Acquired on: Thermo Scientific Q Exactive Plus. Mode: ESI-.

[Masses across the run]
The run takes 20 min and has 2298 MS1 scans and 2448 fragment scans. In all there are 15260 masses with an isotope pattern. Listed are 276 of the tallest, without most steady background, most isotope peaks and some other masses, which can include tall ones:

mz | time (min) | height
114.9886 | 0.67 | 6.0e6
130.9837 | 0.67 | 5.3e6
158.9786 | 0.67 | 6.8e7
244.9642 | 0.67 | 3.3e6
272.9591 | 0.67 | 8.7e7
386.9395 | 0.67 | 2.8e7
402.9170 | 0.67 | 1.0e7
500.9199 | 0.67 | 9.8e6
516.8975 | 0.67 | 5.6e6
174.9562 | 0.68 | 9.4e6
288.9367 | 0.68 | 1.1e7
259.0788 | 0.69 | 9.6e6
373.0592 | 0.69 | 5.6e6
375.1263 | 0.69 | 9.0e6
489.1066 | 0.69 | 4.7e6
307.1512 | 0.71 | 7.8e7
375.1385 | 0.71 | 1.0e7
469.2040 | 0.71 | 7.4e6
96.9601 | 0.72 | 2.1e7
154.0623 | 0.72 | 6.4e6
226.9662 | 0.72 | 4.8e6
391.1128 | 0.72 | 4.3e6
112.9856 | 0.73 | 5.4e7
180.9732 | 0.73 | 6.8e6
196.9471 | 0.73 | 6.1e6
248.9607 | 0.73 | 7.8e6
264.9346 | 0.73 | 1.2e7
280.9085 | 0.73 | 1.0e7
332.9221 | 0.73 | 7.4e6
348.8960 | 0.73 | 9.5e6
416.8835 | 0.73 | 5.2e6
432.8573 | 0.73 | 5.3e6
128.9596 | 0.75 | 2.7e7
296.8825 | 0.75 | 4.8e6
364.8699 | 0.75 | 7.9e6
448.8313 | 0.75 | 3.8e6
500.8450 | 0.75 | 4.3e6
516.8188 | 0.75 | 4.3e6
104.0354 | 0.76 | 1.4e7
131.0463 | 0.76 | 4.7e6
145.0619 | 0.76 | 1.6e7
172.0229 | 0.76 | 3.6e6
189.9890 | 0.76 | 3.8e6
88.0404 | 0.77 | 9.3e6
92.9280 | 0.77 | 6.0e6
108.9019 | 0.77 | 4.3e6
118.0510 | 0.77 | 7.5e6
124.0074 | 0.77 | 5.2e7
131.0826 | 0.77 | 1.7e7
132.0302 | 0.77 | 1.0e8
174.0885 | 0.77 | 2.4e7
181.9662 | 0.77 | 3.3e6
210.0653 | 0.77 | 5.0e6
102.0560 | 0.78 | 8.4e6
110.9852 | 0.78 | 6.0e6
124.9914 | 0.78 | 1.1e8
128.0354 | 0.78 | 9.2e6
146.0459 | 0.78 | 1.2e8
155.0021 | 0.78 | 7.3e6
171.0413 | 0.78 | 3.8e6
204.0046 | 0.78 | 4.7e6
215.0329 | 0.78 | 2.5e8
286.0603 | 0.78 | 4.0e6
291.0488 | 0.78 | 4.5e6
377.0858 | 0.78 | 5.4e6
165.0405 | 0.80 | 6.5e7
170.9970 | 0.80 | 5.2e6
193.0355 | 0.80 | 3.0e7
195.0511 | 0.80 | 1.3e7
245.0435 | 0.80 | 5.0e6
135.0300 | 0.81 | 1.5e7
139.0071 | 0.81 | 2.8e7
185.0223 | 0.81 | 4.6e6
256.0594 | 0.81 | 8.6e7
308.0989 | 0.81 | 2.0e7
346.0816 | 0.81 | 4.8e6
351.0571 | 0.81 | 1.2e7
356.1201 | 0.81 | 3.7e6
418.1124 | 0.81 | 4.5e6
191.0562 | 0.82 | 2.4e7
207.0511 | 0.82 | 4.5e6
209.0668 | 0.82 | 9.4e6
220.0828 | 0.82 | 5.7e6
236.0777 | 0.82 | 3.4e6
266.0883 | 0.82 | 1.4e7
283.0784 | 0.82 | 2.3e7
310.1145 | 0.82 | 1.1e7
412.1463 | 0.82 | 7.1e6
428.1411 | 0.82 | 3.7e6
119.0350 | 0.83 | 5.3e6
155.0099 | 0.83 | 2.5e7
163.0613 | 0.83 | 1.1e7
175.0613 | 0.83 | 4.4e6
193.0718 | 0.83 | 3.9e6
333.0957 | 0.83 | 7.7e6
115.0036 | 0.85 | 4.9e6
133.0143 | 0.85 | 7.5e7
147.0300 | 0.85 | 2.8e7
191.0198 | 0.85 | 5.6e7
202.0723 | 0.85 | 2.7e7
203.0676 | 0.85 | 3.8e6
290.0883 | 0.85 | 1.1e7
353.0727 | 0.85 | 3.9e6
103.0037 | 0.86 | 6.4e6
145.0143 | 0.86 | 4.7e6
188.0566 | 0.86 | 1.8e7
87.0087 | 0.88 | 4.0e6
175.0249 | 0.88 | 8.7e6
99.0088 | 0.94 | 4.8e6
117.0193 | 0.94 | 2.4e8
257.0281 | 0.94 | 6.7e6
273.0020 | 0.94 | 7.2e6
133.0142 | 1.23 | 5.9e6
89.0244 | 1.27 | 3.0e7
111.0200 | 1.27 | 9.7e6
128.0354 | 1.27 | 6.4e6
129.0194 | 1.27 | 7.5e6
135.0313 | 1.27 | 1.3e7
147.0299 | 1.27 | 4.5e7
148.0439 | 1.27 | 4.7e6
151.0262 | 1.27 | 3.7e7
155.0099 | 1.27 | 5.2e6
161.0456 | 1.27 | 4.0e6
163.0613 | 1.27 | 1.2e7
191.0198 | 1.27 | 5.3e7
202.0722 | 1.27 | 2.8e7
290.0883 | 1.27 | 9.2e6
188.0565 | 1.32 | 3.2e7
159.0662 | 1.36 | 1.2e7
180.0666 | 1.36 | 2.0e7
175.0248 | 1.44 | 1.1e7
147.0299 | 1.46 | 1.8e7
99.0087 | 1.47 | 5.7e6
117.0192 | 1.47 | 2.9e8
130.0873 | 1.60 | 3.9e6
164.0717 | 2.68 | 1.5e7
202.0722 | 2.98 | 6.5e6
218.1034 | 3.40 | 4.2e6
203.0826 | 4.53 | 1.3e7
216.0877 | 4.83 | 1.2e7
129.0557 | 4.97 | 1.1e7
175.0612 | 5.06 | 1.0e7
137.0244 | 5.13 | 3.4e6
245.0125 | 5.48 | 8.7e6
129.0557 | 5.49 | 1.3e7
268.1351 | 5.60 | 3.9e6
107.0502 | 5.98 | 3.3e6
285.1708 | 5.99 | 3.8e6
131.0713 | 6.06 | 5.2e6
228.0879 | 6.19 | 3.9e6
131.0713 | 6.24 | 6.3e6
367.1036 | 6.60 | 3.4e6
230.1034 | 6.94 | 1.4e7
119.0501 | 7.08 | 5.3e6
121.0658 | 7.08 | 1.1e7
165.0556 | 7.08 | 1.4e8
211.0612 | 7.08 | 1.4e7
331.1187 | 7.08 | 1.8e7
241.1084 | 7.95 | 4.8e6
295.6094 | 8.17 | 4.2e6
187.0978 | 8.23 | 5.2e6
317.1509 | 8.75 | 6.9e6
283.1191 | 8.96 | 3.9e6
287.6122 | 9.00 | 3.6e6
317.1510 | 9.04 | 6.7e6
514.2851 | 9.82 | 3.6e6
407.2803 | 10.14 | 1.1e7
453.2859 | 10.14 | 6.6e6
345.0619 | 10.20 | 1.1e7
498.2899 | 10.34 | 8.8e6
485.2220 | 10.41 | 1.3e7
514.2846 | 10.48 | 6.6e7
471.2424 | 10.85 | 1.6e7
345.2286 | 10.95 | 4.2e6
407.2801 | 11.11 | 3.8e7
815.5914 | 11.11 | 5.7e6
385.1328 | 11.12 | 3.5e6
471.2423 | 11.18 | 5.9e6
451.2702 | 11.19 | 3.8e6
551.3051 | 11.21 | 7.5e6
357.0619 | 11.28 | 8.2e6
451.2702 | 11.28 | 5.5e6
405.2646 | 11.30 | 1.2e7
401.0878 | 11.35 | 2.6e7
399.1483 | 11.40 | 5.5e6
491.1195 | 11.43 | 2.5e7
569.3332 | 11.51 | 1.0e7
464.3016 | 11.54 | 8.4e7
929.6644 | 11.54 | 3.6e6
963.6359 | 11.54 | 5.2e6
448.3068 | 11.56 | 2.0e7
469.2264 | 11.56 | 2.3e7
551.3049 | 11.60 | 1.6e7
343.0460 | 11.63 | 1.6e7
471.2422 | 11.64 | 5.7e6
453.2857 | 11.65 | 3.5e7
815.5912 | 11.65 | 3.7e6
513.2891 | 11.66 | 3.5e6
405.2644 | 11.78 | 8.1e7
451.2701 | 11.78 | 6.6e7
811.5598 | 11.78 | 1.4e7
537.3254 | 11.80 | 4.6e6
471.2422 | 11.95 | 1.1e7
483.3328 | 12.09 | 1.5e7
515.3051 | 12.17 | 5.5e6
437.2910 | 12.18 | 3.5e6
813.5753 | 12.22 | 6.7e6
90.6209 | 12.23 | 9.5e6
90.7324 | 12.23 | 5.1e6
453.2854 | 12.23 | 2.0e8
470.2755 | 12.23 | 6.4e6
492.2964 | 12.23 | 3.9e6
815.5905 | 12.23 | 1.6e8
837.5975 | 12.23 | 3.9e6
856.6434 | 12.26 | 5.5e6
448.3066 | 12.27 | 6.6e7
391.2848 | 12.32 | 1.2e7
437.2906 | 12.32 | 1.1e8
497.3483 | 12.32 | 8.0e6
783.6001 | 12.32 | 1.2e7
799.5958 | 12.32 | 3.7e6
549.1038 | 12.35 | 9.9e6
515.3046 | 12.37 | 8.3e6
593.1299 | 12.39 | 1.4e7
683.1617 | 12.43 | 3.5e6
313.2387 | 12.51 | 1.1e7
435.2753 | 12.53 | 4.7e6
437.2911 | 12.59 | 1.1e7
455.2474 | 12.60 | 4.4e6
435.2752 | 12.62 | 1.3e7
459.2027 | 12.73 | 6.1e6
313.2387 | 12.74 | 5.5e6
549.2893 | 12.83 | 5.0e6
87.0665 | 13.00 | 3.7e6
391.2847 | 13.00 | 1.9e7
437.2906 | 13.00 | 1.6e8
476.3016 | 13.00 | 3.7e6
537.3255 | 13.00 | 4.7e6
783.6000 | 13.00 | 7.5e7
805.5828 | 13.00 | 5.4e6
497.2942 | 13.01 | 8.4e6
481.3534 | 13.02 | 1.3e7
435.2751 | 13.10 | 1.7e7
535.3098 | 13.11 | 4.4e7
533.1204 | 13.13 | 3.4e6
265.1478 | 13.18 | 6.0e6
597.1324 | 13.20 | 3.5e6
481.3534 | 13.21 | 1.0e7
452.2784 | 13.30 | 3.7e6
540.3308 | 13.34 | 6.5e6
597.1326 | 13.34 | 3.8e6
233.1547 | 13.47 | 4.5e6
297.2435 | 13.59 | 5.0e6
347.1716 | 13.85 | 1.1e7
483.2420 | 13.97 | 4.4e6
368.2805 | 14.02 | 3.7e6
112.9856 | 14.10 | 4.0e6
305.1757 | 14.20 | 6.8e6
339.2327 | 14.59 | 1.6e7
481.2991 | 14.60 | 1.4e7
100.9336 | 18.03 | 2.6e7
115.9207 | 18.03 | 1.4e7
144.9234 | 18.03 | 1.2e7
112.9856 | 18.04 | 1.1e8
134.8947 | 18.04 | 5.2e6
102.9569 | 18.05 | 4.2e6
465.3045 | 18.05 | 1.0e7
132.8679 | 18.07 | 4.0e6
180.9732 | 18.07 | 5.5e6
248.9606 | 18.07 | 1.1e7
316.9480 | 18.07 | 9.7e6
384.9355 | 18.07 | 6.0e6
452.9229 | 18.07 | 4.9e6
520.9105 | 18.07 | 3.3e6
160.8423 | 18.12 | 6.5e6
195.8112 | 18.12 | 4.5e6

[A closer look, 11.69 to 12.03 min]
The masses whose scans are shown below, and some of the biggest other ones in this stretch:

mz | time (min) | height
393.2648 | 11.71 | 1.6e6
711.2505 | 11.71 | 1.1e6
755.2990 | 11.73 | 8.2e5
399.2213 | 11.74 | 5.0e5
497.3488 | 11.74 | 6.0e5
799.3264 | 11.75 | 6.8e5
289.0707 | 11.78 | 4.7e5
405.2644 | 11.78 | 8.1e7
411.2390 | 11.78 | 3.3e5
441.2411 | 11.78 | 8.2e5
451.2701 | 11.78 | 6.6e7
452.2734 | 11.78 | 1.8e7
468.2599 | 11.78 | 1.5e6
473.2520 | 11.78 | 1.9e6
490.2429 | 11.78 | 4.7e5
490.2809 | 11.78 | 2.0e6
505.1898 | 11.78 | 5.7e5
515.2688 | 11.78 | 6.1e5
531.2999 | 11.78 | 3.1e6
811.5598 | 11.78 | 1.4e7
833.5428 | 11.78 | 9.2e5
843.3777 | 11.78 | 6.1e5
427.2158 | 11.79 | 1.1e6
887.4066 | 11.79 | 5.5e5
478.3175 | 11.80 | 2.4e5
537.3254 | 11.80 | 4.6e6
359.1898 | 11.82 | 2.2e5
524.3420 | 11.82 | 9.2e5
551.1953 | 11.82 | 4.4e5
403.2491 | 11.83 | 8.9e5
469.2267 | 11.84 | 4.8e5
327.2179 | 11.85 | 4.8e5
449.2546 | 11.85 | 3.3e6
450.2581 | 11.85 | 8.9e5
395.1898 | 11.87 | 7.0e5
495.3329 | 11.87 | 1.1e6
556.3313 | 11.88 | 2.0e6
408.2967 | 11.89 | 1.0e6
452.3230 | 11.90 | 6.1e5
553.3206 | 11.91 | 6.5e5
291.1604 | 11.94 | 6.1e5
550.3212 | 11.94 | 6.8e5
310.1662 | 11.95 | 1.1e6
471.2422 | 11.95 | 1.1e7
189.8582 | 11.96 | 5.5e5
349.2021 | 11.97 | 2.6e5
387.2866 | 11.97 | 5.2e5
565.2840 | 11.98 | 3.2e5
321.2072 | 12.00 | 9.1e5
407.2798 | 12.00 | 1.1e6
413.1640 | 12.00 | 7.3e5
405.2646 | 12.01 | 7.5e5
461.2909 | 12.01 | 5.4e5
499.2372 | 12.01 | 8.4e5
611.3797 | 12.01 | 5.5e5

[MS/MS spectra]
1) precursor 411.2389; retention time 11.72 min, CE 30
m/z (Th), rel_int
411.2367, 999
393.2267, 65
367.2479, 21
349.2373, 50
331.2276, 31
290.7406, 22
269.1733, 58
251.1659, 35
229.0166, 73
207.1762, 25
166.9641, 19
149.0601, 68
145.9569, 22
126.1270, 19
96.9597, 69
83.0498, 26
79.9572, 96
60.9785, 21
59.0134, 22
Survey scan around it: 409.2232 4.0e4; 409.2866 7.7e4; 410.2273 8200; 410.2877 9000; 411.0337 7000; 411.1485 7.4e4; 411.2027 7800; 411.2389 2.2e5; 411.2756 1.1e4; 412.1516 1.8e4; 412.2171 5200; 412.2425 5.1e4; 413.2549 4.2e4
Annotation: Losses from the precursor: H2O to 393.2267, CO2 to 367.2479. Tentative composition C22H35O7-. This scan alone may not settle the call.

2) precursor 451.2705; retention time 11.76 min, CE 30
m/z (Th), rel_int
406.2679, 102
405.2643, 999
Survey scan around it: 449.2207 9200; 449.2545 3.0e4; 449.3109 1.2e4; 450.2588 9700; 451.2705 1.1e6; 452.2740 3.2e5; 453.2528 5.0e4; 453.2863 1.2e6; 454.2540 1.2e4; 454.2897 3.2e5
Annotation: The ion is C25H39O7-. Confidence 1.00. Likely class: Steroids and steroid derivatives.

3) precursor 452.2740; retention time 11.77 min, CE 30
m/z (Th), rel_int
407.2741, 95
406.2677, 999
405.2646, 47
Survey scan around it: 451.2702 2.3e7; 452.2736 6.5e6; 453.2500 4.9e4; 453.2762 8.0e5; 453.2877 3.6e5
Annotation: Losses from the precursor: CH2O2 to 406.2677. The ion is C25H39O7-. What was isolated is the M+1 isotope of that ion.

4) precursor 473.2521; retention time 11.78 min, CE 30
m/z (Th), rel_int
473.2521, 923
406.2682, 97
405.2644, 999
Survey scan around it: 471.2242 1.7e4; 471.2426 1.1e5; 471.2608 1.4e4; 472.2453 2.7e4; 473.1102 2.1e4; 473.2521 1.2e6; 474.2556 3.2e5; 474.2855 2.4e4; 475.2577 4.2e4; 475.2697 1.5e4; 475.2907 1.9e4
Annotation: Appears at about the same time as scan 2, and the two masses fit one molecule, C24H38O5, as [M+HCOO]- there and [M-H+HCOONa]- here. That would make the ion C25H38NaO7-.

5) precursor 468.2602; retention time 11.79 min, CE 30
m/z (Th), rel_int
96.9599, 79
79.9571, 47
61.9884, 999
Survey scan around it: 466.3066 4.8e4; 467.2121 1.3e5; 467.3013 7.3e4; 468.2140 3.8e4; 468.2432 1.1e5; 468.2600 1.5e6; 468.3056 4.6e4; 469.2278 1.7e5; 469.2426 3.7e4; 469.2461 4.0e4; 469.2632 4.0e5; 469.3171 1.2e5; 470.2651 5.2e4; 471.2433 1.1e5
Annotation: Elutes with scan 2, and the two masses fit one molecule, C24H38O5, as [M+HCOO]- there and [M+NO3]- here. From this scan alone: Tentative formulas, best first: C24H38NO8-, score 0.65.

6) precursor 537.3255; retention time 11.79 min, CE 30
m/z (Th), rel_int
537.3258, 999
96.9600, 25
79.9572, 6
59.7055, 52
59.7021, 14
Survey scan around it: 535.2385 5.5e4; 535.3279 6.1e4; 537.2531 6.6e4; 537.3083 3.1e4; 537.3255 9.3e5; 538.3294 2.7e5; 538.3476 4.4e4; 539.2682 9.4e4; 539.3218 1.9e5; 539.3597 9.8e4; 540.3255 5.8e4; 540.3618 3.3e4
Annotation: The ion is C30H49O6S-.

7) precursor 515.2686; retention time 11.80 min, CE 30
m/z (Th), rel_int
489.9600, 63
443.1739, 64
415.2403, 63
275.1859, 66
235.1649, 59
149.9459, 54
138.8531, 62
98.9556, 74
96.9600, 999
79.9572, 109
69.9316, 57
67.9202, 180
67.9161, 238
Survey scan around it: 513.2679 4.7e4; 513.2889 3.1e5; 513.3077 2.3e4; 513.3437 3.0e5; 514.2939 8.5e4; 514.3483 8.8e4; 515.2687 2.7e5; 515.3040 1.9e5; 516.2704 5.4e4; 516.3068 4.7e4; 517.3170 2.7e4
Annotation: Tentative formulas, best first: C26H43O8S-, score 0.09.

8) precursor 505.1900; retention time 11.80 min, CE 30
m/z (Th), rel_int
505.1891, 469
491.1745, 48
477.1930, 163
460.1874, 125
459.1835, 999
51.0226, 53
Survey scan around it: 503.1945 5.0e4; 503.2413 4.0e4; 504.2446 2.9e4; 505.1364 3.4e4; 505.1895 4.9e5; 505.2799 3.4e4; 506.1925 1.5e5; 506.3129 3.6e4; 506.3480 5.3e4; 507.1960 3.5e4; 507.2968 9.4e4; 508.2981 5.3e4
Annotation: Losses from the precursor: CH2O2 to 459.1835. Tentative formulas, best first: C27H26FN4O5-, score 0.19.

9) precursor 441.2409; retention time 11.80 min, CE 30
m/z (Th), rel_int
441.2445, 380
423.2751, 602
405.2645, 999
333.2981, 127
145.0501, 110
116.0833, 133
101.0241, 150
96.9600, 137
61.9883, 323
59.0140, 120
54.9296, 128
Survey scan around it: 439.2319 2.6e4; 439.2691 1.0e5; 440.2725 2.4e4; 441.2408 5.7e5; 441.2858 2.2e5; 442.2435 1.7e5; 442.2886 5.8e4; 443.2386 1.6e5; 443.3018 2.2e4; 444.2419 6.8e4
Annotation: Comes out with scan 2, and together they fit one molecule, C24H38O5, as [M+HCOO]- there and [M+Cl]- here. So this ion is probably C24H38ClO5-.

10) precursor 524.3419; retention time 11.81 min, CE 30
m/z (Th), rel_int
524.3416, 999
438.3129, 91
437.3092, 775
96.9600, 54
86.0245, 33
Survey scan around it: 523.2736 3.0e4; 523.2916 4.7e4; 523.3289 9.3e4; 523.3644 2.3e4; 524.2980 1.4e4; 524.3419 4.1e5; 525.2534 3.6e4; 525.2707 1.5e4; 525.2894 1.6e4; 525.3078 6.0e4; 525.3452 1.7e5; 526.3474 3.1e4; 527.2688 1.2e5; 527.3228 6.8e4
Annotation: Tentative formulas, best first: C29H50NO5S-, score 0.57. The first would be C29H51NO5S as [M-H]-.

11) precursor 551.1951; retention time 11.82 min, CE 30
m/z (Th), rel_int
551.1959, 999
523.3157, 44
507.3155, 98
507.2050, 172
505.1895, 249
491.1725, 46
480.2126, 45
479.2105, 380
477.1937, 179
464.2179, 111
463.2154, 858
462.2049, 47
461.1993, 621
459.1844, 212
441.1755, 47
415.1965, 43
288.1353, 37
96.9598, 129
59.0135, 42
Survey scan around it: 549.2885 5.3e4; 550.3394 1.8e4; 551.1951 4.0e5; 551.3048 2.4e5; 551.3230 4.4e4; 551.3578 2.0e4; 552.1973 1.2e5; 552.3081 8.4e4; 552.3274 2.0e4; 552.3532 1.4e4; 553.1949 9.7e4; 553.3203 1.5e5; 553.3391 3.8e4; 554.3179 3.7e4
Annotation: Losses from the precursor: CO2 to 507.2050, CH2O2 to 505.1895, C2H2O3 to 477.1937.

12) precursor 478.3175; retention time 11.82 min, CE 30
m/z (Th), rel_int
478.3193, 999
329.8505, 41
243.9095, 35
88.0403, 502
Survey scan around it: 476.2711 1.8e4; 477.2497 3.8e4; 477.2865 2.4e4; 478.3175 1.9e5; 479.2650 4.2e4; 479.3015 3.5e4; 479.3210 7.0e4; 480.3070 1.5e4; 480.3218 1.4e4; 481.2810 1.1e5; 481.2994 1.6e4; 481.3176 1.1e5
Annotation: Tentatively Cholylsarcosine, CC(CCC(=O)N(C)CC(=O)O)C1CCC2C3C(O)CC4CC(O)CCC4(C)C3CC(O)C12C or a related isomer (C27H45NO6, [M-H]-). Confidence 0.54. Likely class: Steroids and steroid derivatives.
Possible structures for C27H45NO6 [M-H]- (probability):
  Cholylsarcosine, CC(CCC(=O)N(C)CC(=O)O)C1CCC2C3C(O)CC4CC(O)CCC4(C)C3CC(O)C12C 0.35
  Ala-CA, CC(NC(=O)CCC(C)C1CCC2C3C(O)CC4CC(O)CCC4(C)C3CC(O)C12C)C(=O)O 0.12
  CNCC(=O)OC1CCC2(C)C(C1)CC(O)C1C2CC(O)C2(C)C(C(C)CCC(=O)O)CCC12 0.05
  Ala-aMCA, CC(NC(=O)CCC(C)C1CCC2C3C(O)C(O)C4CC(O)CCC4(C)C3CCC12C)C(=O)O (in silico) 0.04
  not listed 0.44

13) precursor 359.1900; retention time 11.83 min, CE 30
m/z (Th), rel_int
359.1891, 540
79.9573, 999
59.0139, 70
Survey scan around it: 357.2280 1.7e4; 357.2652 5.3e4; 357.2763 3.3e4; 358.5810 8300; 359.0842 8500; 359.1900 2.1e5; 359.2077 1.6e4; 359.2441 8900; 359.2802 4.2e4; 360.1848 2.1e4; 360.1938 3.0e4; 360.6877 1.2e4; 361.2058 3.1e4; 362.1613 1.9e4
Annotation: C18H31O5S-; most likely C18H32O5S as [M-H]-. No structure assigned. This scan alone may not settle the call. Confidence 0.81.
Possible structures for C18H32O5S [M-H]- (probability):
  12-sulfooctadeca-9,12-dienoic acid, CCCCCC=C(CC=CCCCCCCCC(=O)O)S(=O)(=O)O 0.13
  CCCCCC=CC=CC(CCCCCCCC(=O)O)S(=O)(=O)O (in silico) 0.07
  not listed 0.80

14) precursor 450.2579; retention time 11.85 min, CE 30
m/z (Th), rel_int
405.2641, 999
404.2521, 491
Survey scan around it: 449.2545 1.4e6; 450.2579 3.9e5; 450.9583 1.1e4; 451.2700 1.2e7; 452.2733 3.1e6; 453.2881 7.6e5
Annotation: Losses from the precursor: CH2O2 to 404.2521. The ion is C25H37O7-. Confidence 0.93. Likely class: Steroids and steroid derivatives. What was isolated is the M+1 isotope of that ion.

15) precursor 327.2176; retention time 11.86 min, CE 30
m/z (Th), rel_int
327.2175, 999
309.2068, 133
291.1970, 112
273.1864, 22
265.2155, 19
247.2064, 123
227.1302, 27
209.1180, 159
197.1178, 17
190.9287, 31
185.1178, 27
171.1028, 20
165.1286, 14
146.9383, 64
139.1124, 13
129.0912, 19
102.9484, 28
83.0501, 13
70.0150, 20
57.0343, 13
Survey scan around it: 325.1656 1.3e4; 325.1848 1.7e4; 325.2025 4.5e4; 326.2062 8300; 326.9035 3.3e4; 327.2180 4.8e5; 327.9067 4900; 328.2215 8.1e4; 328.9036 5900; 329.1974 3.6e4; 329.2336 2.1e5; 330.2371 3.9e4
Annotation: C18H31O5-; most likely C18H32O5 as [M-H]-. No structure assigned. Confidence 0.98.
Possible structures for C18H32O5 [M-H]- (probability):
  CCCCCC(O)C1C=CC(CCCCCCCC(=O)O)OO1 0.08
  not listed 0.92

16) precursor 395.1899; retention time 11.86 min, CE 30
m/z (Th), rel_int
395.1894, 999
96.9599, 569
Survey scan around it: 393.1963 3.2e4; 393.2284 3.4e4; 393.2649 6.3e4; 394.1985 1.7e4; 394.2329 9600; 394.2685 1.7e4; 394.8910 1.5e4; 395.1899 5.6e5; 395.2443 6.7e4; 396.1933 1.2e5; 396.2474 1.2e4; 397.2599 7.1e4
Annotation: [M-H]- of C21H32O5S; best candidate, uncertain: pregnenolone sulfate, CC(=O)C1CCC2C3CC=C4CC(OS(=O)(=O)O)CCC4(C)C3CCC12C. Confidence 0.61.
Possible structures for C21H32O5S [M-H]- (probability):
  pregnenolone sulfate, CC(=O)C1CCC2C3CC=C4CC(OS(=O)(=O)O)CCC4(C)C3CCC12C 0.61
  not listed 0.39

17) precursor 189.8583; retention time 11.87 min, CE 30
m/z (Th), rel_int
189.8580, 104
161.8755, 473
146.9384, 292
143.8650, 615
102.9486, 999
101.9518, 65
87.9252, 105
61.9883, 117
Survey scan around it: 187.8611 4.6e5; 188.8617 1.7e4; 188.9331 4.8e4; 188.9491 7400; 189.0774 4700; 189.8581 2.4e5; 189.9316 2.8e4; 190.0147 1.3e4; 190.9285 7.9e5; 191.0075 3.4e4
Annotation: Reads as inorganic or metal-containing ion. Confidence 0.80.

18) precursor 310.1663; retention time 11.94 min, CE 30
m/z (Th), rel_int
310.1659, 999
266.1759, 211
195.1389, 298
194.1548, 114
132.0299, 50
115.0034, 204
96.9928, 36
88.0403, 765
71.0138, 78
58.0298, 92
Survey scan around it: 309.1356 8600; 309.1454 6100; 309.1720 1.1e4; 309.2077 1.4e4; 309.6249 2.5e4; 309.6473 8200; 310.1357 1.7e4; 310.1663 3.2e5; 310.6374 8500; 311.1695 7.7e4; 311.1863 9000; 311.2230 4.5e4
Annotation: C16H24NO5-; most likely C16H25NO5 as [M-H]-. No structure assigned. Confidence 0.97. Likely class: Carboxylic acids and derivatives.

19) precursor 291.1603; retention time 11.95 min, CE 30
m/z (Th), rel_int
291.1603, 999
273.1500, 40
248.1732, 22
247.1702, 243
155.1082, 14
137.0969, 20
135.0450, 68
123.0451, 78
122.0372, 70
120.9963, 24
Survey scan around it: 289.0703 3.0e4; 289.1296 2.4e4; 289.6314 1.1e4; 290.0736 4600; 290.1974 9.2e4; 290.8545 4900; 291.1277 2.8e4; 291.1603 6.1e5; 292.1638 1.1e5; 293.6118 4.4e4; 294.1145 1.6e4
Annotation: C17H23O4-; most likely C17H24O4 as [M-H]-. No structure assigned. Confidence 0.94.
Possible structures for C17H24O4 [M-H]- (probability):
  Cc1cc(O)cc2c1OC(C)(CCCC(C)C(=O)O)CC2 0.49
  CCC(CC1(C)CCc2cc(O)c(C)c(C)c2O1)C(=O)O 0.04
  not listed 0.47

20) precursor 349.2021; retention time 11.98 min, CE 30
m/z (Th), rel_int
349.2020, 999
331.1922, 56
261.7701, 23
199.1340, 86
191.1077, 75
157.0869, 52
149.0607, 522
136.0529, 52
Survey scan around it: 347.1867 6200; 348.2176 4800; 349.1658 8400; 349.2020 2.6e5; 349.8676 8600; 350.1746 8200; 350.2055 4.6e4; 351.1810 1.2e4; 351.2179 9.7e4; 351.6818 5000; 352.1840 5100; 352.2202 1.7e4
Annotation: C20H29O5-; most likely C20H30O5 as [M-H]-. No structure assigned. Confidence 0.99. Likely class: Benzopyrans.
Possible structures for C20H30O5 [M-H]- (probability):
  Cc1c(O)cc2c(c1C)OC(C)(C(O)CCC(C)CCC(=O)O)CC2 (in silico) 0.11
  not listed 0.89

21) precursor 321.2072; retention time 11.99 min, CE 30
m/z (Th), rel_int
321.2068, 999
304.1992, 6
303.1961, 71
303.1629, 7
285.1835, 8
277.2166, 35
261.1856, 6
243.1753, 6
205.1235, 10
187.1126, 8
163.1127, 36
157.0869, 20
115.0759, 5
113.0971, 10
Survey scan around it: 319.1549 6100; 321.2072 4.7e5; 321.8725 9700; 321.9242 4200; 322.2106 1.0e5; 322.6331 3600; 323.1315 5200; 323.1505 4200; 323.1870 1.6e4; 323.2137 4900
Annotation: The ion is C19H29O4-. Confidence 1.00.

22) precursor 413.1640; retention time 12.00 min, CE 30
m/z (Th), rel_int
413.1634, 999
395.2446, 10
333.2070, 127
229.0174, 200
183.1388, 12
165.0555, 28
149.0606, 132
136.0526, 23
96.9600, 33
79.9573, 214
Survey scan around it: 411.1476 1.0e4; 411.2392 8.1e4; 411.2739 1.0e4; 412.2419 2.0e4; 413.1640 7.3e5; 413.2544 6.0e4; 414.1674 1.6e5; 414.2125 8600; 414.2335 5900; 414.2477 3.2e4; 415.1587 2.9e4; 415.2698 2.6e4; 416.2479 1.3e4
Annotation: C20H29O7S-; most likely C20H30O7S as [M-H]-. No structure assigned. Confidence 0.94.

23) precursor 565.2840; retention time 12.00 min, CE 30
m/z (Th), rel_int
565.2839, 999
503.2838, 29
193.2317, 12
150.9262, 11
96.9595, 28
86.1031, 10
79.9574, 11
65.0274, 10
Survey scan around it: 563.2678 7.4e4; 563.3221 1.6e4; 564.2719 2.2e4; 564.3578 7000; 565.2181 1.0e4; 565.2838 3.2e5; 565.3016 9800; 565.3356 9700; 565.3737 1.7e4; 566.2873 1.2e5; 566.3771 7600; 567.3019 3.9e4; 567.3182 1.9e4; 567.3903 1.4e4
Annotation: Tentative composition C30H45O8S-. Confidence 0.51.

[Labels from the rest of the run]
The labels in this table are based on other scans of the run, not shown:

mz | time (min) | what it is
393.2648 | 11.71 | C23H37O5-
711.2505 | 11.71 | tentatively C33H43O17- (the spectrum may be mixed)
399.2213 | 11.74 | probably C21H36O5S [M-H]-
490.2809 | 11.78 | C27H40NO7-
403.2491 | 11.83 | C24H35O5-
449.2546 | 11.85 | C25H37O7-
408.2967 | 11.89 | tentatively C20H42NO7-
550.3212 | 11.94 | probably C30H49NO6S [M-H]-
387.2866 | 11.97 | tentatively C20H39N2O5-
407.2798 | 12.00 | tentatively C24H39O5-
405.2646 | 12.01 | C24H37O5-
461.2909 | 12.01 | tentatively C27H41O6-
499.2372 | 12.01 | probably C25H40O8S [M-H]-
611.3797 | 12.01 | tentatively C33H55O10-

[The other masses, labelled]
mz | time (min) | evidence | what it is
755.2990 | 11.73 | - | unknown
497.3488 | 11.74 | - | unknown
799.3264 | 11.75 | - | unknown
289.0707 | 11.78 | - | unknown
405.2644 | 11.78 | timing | probably [M-H]- of the molecule that gives 451.2701 (C24H38O5)
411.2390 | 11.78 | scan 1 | tentatively C22H35O7-
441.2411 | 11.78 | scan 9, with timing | probably [M+Cl]- of the molecule that gives 451.2701 (C24H38O5)
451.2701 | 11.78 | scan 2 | C25H39O7-, which with 405.2644, 441.2411, 468.2599 and 473.2520 fits [M+HCOO]- of C24H38O5
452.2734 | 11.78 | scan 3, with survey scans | probably an isotope peak of 451.2701
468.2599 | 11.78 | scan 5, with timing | probably [M+NO3]- of the molecule that gives 451.2701 (C24H38O5)
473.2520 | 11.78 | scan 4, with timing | probably [M-H+HCOONa]- of the molecule that gives 451.2701 (C24H38O5)
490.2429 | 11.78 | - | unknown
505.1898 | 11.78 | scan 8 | unknown
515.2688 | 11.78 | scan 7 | unknown
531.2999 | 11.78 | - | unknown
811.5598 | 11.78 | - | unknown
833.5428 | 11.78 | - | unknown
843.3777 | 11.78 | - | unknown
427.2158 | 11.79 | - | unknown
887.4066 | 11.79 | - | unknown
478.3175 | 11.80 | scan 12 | tentatively Cholylsarcosine or an isomer, C27H45NO6 [M-H]-
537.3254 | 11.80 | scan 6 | probably C30H49O6S-
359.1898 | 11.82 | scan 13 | probably C18H32O5S [M-H]-
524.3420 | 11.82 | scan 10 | unknown
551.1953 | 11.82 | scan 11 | unknown
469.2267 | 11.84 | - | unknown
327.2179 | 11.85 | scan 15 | probably C18H32O5 [M-H]-
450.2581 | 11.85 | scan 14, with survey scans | probably an isotope peak of 449.2546
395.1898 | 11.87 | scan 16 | tentatively pregnenolone sulfate, C21H32O5S [M-H]-
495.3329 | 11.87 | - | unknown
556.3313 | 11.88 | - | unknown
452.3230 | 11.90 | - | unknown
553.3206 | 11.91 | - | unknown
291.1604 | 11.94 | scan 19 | probably C17H24O4 [M-H]-
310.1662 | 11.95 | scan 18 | probably C16H25NO5 [M-H]-
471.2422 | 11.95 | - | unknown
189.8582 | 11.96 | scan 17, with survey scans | probably an isotope peak of 187.8611
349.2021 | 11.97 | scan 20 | probably C20H30O5 [M-H]-
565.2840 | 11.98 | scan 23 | tentatively C30H45O8S-
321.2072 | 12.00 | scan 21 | C19H29O4-
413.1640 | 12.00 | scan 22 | probably C20H30O7S [M-H]-

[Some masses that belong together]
- At 11.78 min, 5 masses probably come from one molecule, C24H38O5: 451.2701 [M+HCOO]-, 405.2644 [M-H]-, 441.2411 [M+Cl]-, 468.2599 [M+NO3]- and 473.2520 [M-H+HCOONa]-.